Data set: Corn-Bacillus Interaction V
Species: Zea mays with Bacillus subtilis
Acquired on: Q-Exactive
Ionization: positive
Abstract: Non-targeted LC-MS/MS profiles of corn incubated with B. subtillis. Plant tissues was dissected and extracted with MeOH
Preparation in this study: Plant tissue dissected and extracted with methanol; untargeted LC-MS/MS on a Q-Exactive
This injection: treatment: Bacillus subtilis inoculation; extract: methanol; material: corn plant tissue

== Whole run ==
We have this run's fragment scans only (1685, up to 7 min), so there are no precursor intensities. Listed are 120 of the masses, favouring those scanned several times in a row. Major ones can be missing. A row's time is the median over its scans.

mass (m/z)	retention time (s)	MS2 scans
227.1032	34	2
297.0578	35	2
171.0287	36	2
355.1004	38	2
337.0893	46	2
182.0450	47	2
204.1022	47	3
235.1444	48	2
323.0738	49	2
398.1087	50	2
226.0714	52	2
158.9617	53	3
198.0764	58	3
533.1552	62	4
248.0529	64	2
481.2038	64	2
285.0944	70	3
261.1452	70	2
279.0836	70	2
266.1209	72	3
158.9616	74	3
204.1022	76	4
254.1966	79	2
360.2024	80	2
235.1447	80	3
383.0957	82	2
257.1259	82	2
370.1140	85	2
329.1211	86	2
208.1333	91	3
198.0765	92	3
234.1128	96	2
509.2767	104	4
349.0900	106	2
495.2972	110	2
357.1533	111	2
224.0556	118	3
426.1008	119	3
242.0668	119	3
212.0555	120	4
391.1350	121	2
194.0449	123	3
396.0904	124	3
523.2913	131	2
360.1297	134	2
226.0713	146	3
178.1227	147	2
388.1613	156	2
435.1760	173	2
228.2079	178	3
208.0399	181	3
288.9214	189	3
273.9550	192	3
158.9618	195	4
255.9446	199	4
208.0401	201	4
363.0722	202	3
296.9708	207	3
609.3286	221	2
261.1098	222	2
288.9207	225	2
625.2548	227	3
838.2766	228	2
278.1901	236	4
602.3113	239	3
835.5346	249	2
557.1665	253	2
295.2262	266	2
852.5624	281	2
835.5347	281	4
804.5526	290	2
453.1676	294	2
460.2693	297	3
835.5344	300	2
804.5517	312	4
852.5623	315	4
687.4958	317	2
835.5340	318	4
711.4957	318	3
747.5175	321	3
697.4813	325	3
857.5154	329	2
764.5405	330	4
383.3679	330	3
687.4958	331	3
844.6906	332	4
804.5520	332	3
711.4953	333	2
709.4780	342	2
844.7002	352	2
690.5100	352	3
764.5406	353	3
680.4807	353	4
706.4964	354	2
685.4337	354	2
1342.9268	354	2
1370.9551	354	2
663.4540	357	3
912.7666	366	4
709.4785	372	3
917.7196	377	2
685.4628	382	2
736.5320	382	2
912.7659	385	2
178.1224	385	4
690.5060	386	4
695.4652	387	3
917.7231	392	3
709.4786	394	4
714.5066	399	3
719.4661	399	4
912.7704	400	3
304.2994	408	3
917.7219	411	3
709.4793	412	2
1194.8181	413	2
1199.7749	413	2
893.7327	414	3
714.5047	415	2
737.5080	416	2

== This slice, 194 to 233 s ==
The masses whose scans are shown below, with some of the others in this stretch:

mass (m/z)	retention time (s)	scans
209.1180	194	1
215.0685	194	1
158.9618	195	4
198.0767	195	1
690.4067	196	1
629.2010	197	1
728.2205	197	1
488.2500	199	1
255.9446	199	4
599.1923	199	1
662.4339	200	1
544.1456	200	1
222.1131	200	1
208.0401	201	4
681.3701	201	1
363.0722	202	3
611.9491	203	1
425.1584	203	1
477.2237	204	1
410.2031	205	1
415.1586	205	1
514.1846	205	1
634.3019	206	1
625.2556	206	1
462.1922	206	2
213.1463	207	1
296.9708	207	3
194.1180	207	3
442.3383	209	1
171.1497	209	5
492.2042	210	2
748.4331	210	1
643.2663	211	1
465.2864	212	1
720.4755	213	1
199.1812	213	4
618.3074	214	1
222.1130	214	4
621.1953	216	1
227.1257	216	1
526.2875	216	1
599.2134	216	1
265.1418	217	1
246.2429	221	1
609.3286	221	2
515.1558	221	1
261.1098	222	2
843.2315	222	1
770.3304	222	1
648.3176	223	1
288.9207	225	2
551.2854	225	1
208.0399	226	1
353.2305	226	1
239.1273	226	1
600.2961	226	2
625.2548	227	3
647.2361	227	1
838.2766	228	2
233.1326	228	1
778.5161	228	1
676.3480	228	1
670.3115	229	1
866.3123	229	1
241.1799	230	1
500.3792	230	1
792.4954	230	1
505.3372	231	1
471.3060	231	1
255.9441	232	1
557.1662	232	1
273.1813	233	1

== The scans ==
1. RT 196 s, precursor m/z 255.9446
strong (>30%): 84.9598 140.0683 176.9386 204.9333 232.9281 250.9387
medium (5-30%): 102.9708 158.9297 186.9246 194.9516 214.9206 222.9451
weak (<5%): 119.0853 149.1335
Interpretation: Reads as inorganic or metal-containing ion.

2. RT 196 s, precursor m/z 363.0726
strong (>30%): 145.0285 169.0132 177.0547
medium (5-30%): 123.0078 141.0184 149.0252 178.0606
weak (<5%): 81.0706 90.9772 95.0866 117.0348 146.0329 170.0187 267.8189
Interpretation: Likely formula C17H14O9 ([M+H]+, ion C17H15O9+).
Peaks: m/z 177.0547 C10H9O3+; m/z 169.0132 C7H5O5+; m/z 145.0285 C9H5O2+; m/z 141.0184 C6H5O4+

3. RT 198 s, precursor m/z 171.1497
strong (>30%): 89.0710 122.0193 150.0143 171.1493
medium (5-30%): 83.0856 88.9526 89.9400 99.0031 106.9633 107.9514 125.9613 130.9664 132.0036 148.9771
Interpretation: Best ion formula, uncertain: C9H19N2O+. The call may need more than this one scan. Much of the strong signal is not assigned to this ion.

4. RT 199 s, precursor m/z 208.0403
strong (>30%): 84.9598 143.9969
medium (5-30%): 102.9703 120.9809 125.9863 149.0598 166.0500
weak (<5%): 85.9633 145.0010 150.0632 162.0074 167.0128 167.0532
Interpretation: Probably not a sample metabolite as such: calcium adduct ion, CaC7H10N3O2+.

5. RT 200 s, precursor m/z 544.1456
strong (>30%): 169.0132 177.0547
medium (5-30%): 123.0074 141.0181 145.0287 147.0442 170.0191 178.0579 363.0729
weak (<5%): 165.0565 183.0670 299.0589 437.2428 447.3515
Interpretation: Likely formula C26H22O12 ([M+NH4]+, ion C26H26NO12+).
Peaks: m/z 363.0729 C17H15O9+; m/z 177.0547 C10H9O3+; m/z 169.0132 C7H5O5+; m/z 147.0442 C9H7O2+; m/z 145.0287 C9H5O2+; m/z 141.0181 C6H5O4+

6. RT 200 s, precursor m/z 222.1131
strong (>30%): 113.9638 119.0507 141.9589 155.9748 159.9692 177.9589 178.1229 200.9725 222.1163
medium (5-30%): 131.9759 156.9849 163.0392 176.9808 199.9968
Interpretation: Losses from the precursor: CO2 to 178.1229, C3H9N to 163.0392.

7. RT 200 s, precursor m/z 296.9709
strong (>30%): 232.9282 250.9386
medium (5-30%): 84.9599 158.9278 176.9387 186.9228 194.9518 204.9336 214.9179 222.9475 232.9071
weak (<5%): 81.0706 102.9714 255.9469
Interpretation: Reads as inorganic or metal-containing ion.

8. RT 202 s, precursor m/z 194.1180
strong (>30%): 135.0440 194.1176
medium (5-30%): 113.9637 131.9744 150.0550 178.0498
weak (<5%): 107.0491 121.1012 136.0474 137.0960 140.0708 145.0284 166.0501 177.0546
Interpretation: Likely formula C11H15NO2 ([M+H]+, ion C11H16NO2+).
Peaks: m/z 194.1176 precursor; m/z 150.0550 C8H8NO2+ (C3H8 lost); m/z 137.0960 C9H13O+ (C2H3NO lost); m/z 135.0440 C8H7O2+ (C3H9N lost); m/z 121.1012 C9H13+ (C2H3NO2 lost); m/z 107.0491 C7H7O+ (C4H9NO lost)

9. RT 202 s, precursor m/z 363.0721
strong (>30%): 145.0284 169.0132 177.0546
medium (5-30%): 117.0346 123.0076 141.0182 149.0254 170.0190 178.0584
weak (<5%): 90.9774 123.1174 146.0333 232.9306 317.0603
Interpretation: Likely formula C17H14O9 ([M+H]+, ion C17H15O9+).
Peaks: m/z 177.0546 C10H9O3+; m/z 169.0132 C7H5O5+; m/z 145.0284 C9H5O2+; m/z 141.0182 C6H5O4+

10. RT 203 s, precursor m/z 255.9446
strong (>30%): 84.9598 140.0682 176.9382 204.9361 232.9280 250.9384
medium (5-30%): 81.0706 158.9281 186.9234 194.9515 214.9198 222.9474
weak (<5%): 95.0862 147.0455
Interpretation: Reads as inorganic or metal-containing ion.

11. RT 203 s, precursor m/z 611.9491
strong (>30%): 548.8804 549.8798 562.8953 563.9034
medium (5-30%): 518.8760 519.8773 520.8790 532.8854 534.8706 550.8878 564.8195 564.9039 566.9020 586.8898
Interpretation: Reads as inorganic or metal-containing ion.

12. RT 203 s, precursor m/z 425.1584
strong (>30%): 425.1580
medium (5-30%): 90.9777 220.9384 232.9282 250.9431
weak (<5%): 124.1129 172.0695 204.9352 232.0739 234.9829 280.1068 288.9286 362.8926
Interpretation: Best ion formula, uncertain: C22H26NaO7+. Another ion of the same compound would help confirm this.

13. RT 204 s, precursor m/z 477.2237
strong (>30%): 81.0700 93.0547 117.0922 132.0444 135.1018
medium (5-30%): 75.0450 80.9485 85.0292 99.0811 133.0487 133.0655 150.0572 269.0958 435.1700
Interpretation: Likely formula C24H32N2O8 ([M+H]+, ion C24H33N2O8+). Class: Benzene and substituted derivatives.
Peaks: m/z 135.1018 C6H15O3+; m/z 133.0655 C9H9O+; m/z 132.0444 C8H6NO+; m/z 99.0811 C6H11O+; m/z 93.0547 C3H9O3+; m/z 85.0292 C4H5O2+; m/z 81.0700 C6H9+; m/z 75.0450 C3H7O2+

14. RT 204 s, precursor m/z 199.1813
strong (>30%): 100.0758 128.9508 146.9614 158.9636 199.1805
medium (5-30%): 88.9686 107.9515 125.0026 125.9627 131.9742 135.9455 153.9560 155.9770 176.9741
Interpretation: Best ion formula, uncertain: C11H23N2O+. The call may need more than this one scan. Much of the strong signal is not assigned to this ion.

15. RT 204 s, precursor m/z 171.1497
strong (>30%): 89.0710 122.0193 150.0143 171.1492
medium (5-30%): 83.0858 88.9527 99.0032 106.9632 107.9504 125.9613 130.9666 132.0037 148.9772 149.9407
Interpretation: Best ion formula, uncertain: C9H19N2O+. The call may need more than this one scan. Much of the strong signal is not assigned to this ion.

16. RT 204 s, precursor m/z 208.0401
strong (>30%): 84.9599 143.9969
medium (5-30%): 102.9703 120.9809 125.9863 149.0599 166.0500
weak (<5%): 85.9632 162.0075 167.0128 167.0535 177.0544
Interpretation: Probably not a sample metabolite as such: calcium adduct ion, CaC7H10N3O2+.

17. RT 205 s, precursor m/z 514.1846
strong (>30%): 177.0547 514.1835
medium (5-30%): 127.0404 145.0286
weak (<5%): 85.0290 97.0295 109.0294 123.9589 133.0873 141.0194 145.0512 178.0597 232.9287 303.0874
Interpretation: Likely formula C28H29NO7 ([M+Na]+, ion C28H29NNaO7+). Another ion of the same compound would help confirm this.
Peaks: m/z 514.1835 precursor; m/z 303.0874 C16H15O6+; m/z 177.0547 C10H9O3+; m/z 145.0286 C9H5O2+; m/z 109.0294 C6H5O2+; m/z 85.0290 C4H5O2+

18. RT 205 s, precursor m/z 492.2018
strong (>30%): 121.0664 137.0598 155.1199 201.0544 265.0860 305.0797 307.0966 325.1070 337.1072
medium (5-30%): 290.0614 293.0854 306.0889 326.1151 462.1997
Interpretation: Elutes with scan 17, and together they fit one molecule, C28H29NO7, as [M+Na]+ there and [M+H]+ here. Tentatively COc1cc(C2Oc3c(OC)cc(C=CC(=O)NCCc4ccc(O)cc4)cc3C2CO)ccc1O (C28H29NO7, [M+H]+). This scan alone may not settle the call.
Peaks: m/z 337.1072 C20H17O5+; m/z 326.1151 C19H18O5+•; m/z 325.1070 C19H17O5+; m/z 307.0966 C19H15O4+; m/z 306.0889 C19H14O4+•; m/z 305.0797 C19H13O4+; m/z 265.0860 C17H13O3+; m/z 201.0544 C12H9O3+; m/z 137.0598 C8H9O2+
Ranked candidates for C28H29NO7 [M+H]+: COc1cc(C2Oc3c(OC)cc(C=CC(=O)NCCc4ccc(O)cc4)cc3C2CO)ccc1O, p=0.50; something else, p=0.50

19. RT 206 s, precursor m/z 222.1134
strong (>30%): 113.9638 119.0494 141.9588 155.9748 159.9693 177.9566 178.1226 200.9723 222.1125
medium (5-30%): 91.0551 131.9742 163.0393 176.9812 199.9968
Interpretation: The ion is C12H16NO3+. This scan alone may not settle the call. Much of the strong signal is not assigned to this ion.

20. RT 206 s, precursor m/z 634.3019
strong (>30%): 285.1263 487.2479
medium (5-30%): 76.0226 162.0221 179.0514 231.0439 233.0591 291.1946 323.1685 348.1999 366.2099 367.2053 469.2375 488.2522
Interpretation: Likely formula C28H47N3O11S ([M+H]+, ion C28H48N3O11S+).
Peaks: m/z 487.2479 C23H39N2O7S+; m/z 366.2099 C20H32NO3S+; m/z 291.1946 C18H27O3+; m/z 162.0221 C5H8NO3S+; m/z 76.0226 C2H6NS+
Ranked candidates for C28H47N3O11S [M+H]+: CCCCCC(O)C=CC1C(SCC(NC(=O)CCC(N)C(=O)O)C(=O)NCC(=O)O)CC(O)C1CC(O)CCC(=O)O (in silico), p=0.15; something else, p=0.85

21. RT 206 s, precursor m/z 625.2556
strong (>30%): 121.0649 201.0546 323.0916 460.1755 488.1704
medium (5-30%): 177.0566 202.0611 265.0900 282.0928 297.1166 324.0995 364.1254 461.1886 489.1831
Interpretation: [M+H]+ of C36H36N2O8; a weak lead is Cannabisin D, COc1cc(C2c3cc(O)c(OC)cc3C=C(C(=O)NCCc3ccc(O)cc3)C2C(=O)NCCc2ccc(O)cc2)ccc1O or something close to it.
Peaks: m/z 489.1831 C31H25N2O4+; m/z 488.1704 C28H26NO7+; m/z 460.1755 C27H26NO6+; m/z 364.1254 C17H20N2O7+•; m/z 324.0995 C19H16O5+•; m/z 323.0916 C19H15O5+; m/z 297.1166 C21H15NO+•; m/z 282.0928 C20H12NO+; m/z 265.0900 C20H11N+•; m/z 201.0546 C12H9O3+; m/z 177.0566 C13H7N+•; m/z 121.0649 C8H9O+
Ranked candidates for C36H36N2O8 [M+H]+: Cannabisin D, COc1cc(C2c3cc(O)c(OC)cc3C=C(C(=O)NCCc3ccc(O)cc3)C2C(=O)NCCc2ccc(O)cc2)ccc1O, p=0.32; COc1cc(C2c3cc(O)c(OC)cc3C(=CC(=O)NCCc3ccc(O)cc3)C2C(=O)NCCc2ccc(O)cc2)ccc1O, p=0.08; Grossamide or its isomer, COc1cc(C2Oc3c(OC)cc(C=CC(=O)NCCc4ccc(O)cc4)cc3C2C(=O)NCCc2ccc(O)cc2)ccc1O, p=0.06; Heliotropamide, COc1cc(C=C2C(=O)N(CCc3ccc(O)cc3)C(c3ccc(O)c(OC)c3)C2C(=O)NCCc2ccc(O)cc2)ccc1O, p=0.03; COc1cc(C=C(C(=O)NCCc2ccc(O)cc2)C(=Cc2ccc(O)c(OC)c2)C(=O)NCCc2ccc(O)cc2)ccc1O, p=0.03; something else, p=0.48

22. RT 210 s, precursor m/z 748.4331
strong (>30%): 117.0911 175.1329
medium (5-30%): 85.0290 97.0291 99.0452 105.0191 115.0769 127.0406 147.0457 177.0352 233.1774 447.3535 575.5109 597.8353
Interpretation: Low-mass fragments fit 105.0191 C3H5O4+, 97.0291 C5H5O2+, 85.0290 C4H5O2+.

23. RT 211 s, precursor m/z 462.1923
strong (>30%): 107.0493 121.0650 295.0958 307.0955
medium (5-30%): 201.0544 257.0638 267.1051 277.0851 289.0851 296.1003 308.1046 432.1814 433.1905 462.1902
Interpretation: Likely formula C27H27NO6 ([M+H]+, ion C27H28NO6+). Class: 2-arylbenzofuran flavonoids.
Peaks: m/z 462.1902 precursor; m/z 433.1905 C26H27NO5+•; m/z 432.1814 C26H26NO5+ (CH2O lost); m/z 308.1046 C19H16O4+•; m/z 307.0955 C19H15O4+; m/z 295.0958 C18H15O4+; m/z 289.0851 C19H13O3+; m/z 277.0851 C18H13O3+; m/z 267.1051 C20H13N+•; m/z 201.0544 C12H9O3+; m/z 121.0650 C8H9O+; m/z 107.0493 C7H7O+
Ranked candidates for C27H27NO6 [M+H]+: COc1cc(C=CC(=O)NCCc2ccc(O)cc2)cc2c1OC(c1ccc(O)cc1)C2CO (in silico), p=0.15; something else, p=0.85

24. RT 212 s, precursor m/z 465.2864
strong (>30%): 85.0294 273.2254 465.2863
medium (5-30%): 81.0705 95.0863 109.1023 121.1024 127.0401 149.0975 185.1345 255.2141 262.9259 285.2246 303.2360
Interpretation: Best ion formula, uncertain: C26H41O7+.

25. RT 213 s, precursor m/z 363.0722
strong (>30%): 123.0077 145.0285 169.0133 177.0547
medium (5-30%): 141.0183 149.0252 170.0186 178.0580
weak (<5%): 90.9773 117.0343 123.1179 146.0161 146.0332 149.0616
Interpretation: Likely formula C17H14O9 ([M+H]+, ion C17H15O9+).
Peaks: m/z 177.0547 C10H9O3+; m/z 169.0133 C7H5O5+; m/z 145.0285 C9H5O2+; m/z 141.0183 C6H5O4+

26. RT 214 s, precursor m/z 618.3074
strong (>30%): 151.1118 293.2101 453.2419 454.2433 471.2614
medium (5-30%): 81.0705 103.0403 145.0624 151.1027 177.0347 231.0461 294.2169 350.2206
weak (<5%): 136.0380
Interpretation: Best ion formula, uncertain: C28H48N3O10S+.
Peaks: m/z 350.2206 C19H30N2O4+•; m/z 294.2169 C16H28N3O2+; m/z 293.2101 C18H29O3+; m/z 151.1118 C10H15O+; m/z 81.0705 C6H9+
Ranked candidates for C28H47N3O10S [M+H]+: CCCCCC(O)C(C=CC(=O)CCCCCCCC(=O)O)SCC(NC(=O)CCC(N)C(=O)O)C(=O)NCC(=O)O (in silico), p=0.13; something else, p=0.87

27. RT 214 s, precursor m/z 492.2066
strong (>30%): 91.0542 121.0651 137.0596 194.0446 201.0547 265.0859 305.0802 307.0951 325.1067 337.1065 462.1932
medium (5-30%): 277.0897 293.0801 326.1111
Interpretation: Comes out with scan 17, and together they fit one molecule, C28H29NO7, as [M+Na]+ there and [M+H]+ here. Going by this scan only: Low-mass fragments fit 121.0651 C8H9O+, 91.0542 C7H7+. Often a marker: 91.0542 (benzyl or tropylium); isomers are possible.

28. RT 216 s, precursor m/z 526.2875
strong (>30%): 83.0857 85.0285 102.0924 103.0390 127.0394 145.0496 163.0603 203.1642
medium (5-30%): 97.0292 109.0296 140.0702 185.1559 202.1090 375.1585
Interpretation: Best ion formula, uncertain: C23H44NO12+.
Peaks: m/z 203.1642 C11H23O3+; m/z 163.0603 C6H11O5+; m/z 145.0496 C6H9O4+; m/z 127.0394 C6H7O3+; m/z 103.0390 C4H7O3+; m/z 97.0292 C5H5O2+; m/z 85.0285 C4H5O2+; m/z 83.0857 C6H11+

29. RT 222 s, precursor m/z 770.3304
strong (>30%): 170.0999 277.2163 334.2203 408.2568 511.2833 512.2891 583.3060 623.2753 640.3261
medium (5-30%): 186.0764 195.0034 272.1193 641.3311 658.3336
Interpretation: No confident match or formula.

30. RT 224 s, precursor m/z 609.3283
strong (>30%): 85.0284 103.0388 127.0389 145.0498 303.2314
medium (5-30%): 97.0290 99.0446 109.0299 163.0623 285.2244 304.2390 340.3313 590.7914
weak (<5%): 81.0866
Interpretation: Best ion formula, uncertain: C32H49O11+. This scan alone may not settle the call.
Peaks: m/z 304.2390 C20H32O2+•; m/z 303.2314 C20H31O2+; m/z 145.0498 C6H9O4+; m/z 127.0389 C6H7O3+; m/z 103.0388 C4H7O3+; m/z 99.0446 C5H7O2+; m/z 97.0290 C5H5O2+; m/z 85.0284 C4H5O2+

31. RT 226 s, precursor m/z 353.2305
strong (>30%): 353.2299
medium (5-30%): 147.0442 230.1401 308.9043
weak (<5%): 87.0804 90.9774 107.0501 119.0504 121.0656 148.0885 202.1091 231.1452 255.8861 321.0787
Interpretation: Best ion formula, uncertain: C20H33O5+. This scan alone may not settle the call.
Peaks: m/z 353.2299 precursor; m/z 147.0442 C9H7O2+; m/z 121.0656 C8H9O+; m/z 107.0501 C7H7O+; m/z 87.0804 C5H11O+

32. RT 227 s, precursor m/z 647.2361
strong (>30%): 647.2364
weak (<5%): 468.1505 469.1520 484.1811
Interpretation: [M+Na]+ of C36H36N2O8; probably Grossamide or its isomer, COc1cc(C2Oc3c(OC)cc(C=CC(=O)NCCc4ccc(O)cc4)cc3C2C(=O)NCCc2ccc(O)cc2)ccc1O or a near isomer. Class: 2-arylbenzofuran flavonoids. Another ion of the same compound would help confirm this.

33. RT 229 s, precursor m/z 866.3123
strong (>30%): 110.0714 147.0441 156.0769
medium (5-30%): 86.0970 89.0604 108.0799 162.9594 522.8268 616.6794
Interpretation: Low-mass fragments fit 89.0604 C4H9O2+, 86.0970 C5H12N+.

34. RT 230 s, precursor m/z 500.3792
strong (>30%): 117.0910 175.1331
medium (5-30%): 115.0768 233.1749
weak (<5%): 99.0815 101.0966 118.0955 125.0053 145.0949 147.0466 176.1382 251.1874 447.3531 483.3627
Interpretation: Likely PPG (8), CC(O)COC(C)COC(C)COC(C)COC(C)COC(C)COC(C)COC(C)CO (C24H50O9, [M+NH4]+).
Peaks: m/z 233.1749 C12H25O4+; m/z 175.1331 C9H19O3+; m/z 117.0910 C6H13O2+
Ranked candidates for C24H50O9 [M+NH4]+: PPG (8), CC(O)COC(C)COC(C)COC(C)COC(C)COC(C)COC(C)COC(C)CO, p=0.76; OCCCOCCCOCCCOCCCOCCCOCCCOCCCOCCCO, p=0.05; CC(O)COC(C)COC(C)COC(C)COCC(C)OCC(C)OCC(C)OCC(C)O, p=0.04; something else, p=0.15

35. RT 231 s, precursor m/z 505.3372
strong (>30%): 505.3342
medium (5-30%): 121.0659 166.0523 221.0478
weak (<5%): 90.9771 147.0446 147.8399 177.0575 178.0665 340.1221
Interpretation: Appears at about the same time as scan 34, and the two masses fit one molecule, C24H50O9, as [M+NH4]+ there and [M+Na]+ here. So this ion is probably C24H50NaO9+.

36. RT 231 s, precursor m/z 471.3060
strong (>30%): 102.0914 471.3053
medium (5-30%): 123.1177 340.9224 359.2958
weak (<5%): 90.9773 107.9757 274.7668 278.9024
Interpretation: Likely formula C24H42N2O7 ([M+H]+, ion C24H43N2O7+). This scan alone may not settle the call.
Peaks: m/z 471.3053 precursor; m/z 123.1177 C9H15+; m/z 102.0914 C5H12NO+

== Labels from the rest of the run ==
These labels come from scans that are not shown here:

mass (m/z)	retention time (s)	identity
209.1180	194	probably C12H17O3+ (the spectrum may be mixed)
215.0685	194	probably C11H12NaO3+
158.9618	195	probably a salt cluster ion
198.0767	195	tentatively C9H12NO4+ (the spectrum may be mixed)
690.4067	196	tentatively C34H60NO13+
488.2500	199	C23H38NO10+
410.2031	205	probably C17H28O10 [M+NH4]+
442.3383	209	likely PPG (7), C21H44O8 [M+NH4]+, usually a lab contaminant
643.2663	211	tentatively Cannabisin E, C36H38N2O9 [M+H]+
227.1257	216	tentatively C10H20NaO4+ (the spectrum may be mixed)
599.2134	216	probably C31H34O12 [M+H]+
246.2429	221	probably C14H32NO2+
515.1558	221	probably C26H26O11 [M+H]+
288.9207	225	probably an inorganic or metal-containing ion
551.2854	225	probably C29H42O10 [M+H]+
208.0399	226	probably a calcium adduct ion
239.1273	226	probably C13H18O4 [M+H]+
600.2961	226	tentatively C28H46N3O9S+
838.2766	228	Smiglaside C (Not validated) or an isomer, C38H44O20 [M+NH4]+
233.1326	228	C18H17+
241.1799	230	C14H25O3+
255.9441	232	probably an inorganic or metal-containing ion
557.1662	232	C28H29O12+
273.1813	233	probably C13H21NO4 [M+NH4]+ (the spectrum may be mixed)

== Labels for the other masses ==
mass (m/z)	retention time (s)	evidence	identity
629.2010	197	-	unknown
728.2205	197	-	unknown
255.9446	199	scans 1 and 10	probably an inorganic or metal-containing ion
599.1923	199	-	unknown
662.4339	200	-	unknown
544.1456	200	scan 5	probably C26H22O12 [M+NH4]+
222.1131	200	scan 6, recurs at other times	unknown (perhaps background, or a peak's tail)
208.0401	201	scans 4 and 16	probably a calcium adduct ion
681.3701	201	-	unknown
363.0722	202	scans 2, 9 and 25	probably C17H14O9 [M+H]+
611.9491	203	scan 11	probably an inorganic or metal-containing ion
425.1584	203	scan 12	tentatively C22H26NaO7+
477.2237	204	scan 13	probably C24H32N2O8 [M+H]+
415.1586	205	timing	probably [M+Na]+ of the molecule that gives 410.2031 (C17H28O10)
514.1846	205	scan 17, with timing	probably [M+Na]+ of the molecule that gives 492.2042 (C28H29NO7)
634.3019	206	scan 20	probably C28H47N3O11S [M+H]+
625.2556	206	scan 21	tentatively Cannabisin D or an isomer, C36H36N2O8 [M+H]+
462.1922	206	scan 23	probably C27H27NO6 [M+H]+
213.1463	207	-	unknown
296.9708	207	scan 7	probably an inorganic or metal-containing ion
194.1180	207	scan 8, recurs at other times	probably C11H15NO2 [M+H]+ (perhaps background, or a peak's tail)
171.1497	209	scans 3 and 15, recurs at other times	tentatively C9H19N2O+ (the spectrum may be mixed) (perhaps background, or a peak's tail)
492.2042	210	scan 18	tentatively COc1cc(C2Oc3c(OC)cc(C=CC(=O)NCCc4ccc(O)cc4)cc3C2CO)ccc1O, C28H29NO7 [M+H]+
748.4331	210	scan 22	unknown
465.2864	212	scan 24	tentatively C26H41O7+
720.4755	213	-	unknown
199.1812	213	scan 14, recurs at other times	tentatively C11H23N2O+ (the spectrum may be mixed) (perhaps background, or a peak's tail)
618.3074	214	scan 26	tentatively C28H48N3O10S+
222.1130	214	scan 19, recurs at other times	probably C12H16NO3+ (the spectrum may be mixed) (perhaps background, or a peak's tail)
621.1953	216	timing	probably [M+Na]+ of the molecule that gives 599.2134 (C31H34O12)
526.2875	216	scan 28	tentatively C23H44NO12+
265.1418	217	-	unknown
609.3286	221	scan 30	tentatively C32H49O11+
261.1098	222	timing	probably [M+Na]+ of the molecule that gives 239.1273 (C13H18O4)
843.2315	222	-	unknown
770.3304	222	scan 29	unknown
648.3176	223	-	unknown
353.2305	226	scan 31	tentatively C20H33O5+
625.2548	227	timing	probably [M+H]+ of the molecule that gives 647.2361 (likely Grossamide or its isomer)
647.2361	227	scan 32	likely Grossamide or its isomer, C36H36N2O8 [M+Na]+
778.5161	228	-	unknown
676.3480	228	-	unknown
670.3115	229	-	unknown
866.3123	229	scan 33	unknown
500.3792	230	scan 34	likely PPG (8), C24H50O9 [M+NH4]+, usually a lab contaminant
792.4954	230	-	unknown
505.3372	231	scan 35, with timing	probably [M+Na]+ of the molecule that gives 500.3792 (likely PPG (8)), usually a lab contaminant
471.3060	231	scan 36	probably C24H42N2O7 [M+H]+

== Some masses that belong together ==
- At 205 s, 2 masses probably come from one molecule, C17H28O10: 410.2031 [M+NH4]+ and 415.1586 [M+Na]+.
- At 210 s, 2 masses probably come from one molecule, tentatively COc1cc(C2Oc3c(OC)cc(C=CC(=O)NCCc4ccc(O)cc4)cc3C2CO)ccc1O (C28H29NO7): 492.2042 [M+H]+ and 514.1846 [M+Na]+.
- At 216 s, 2 masses probably come from one molecule, C31H34O12: 599.2134 [M+H]+ and 621.1953 [M+Na]+.
- At 226 s, 2 masses probably come from one molecule, C13H18O4: 239.1273 [M+H]+ and 261.1098 [M+Na]+.
- At 227 s, 2 masses probably come from one molecule, likely Grossamide or its isomer (C36H36N2O8): 647.2361 [M+Na]+ and 625.2548 [M+H]+.
- At 230 s, 2 masses probably come from one molecule, likely PPG (8) (C24H50O9), usually a lab contaminant: 500.3792 [M+NH4]+ and 505.3372 [M+Na]+.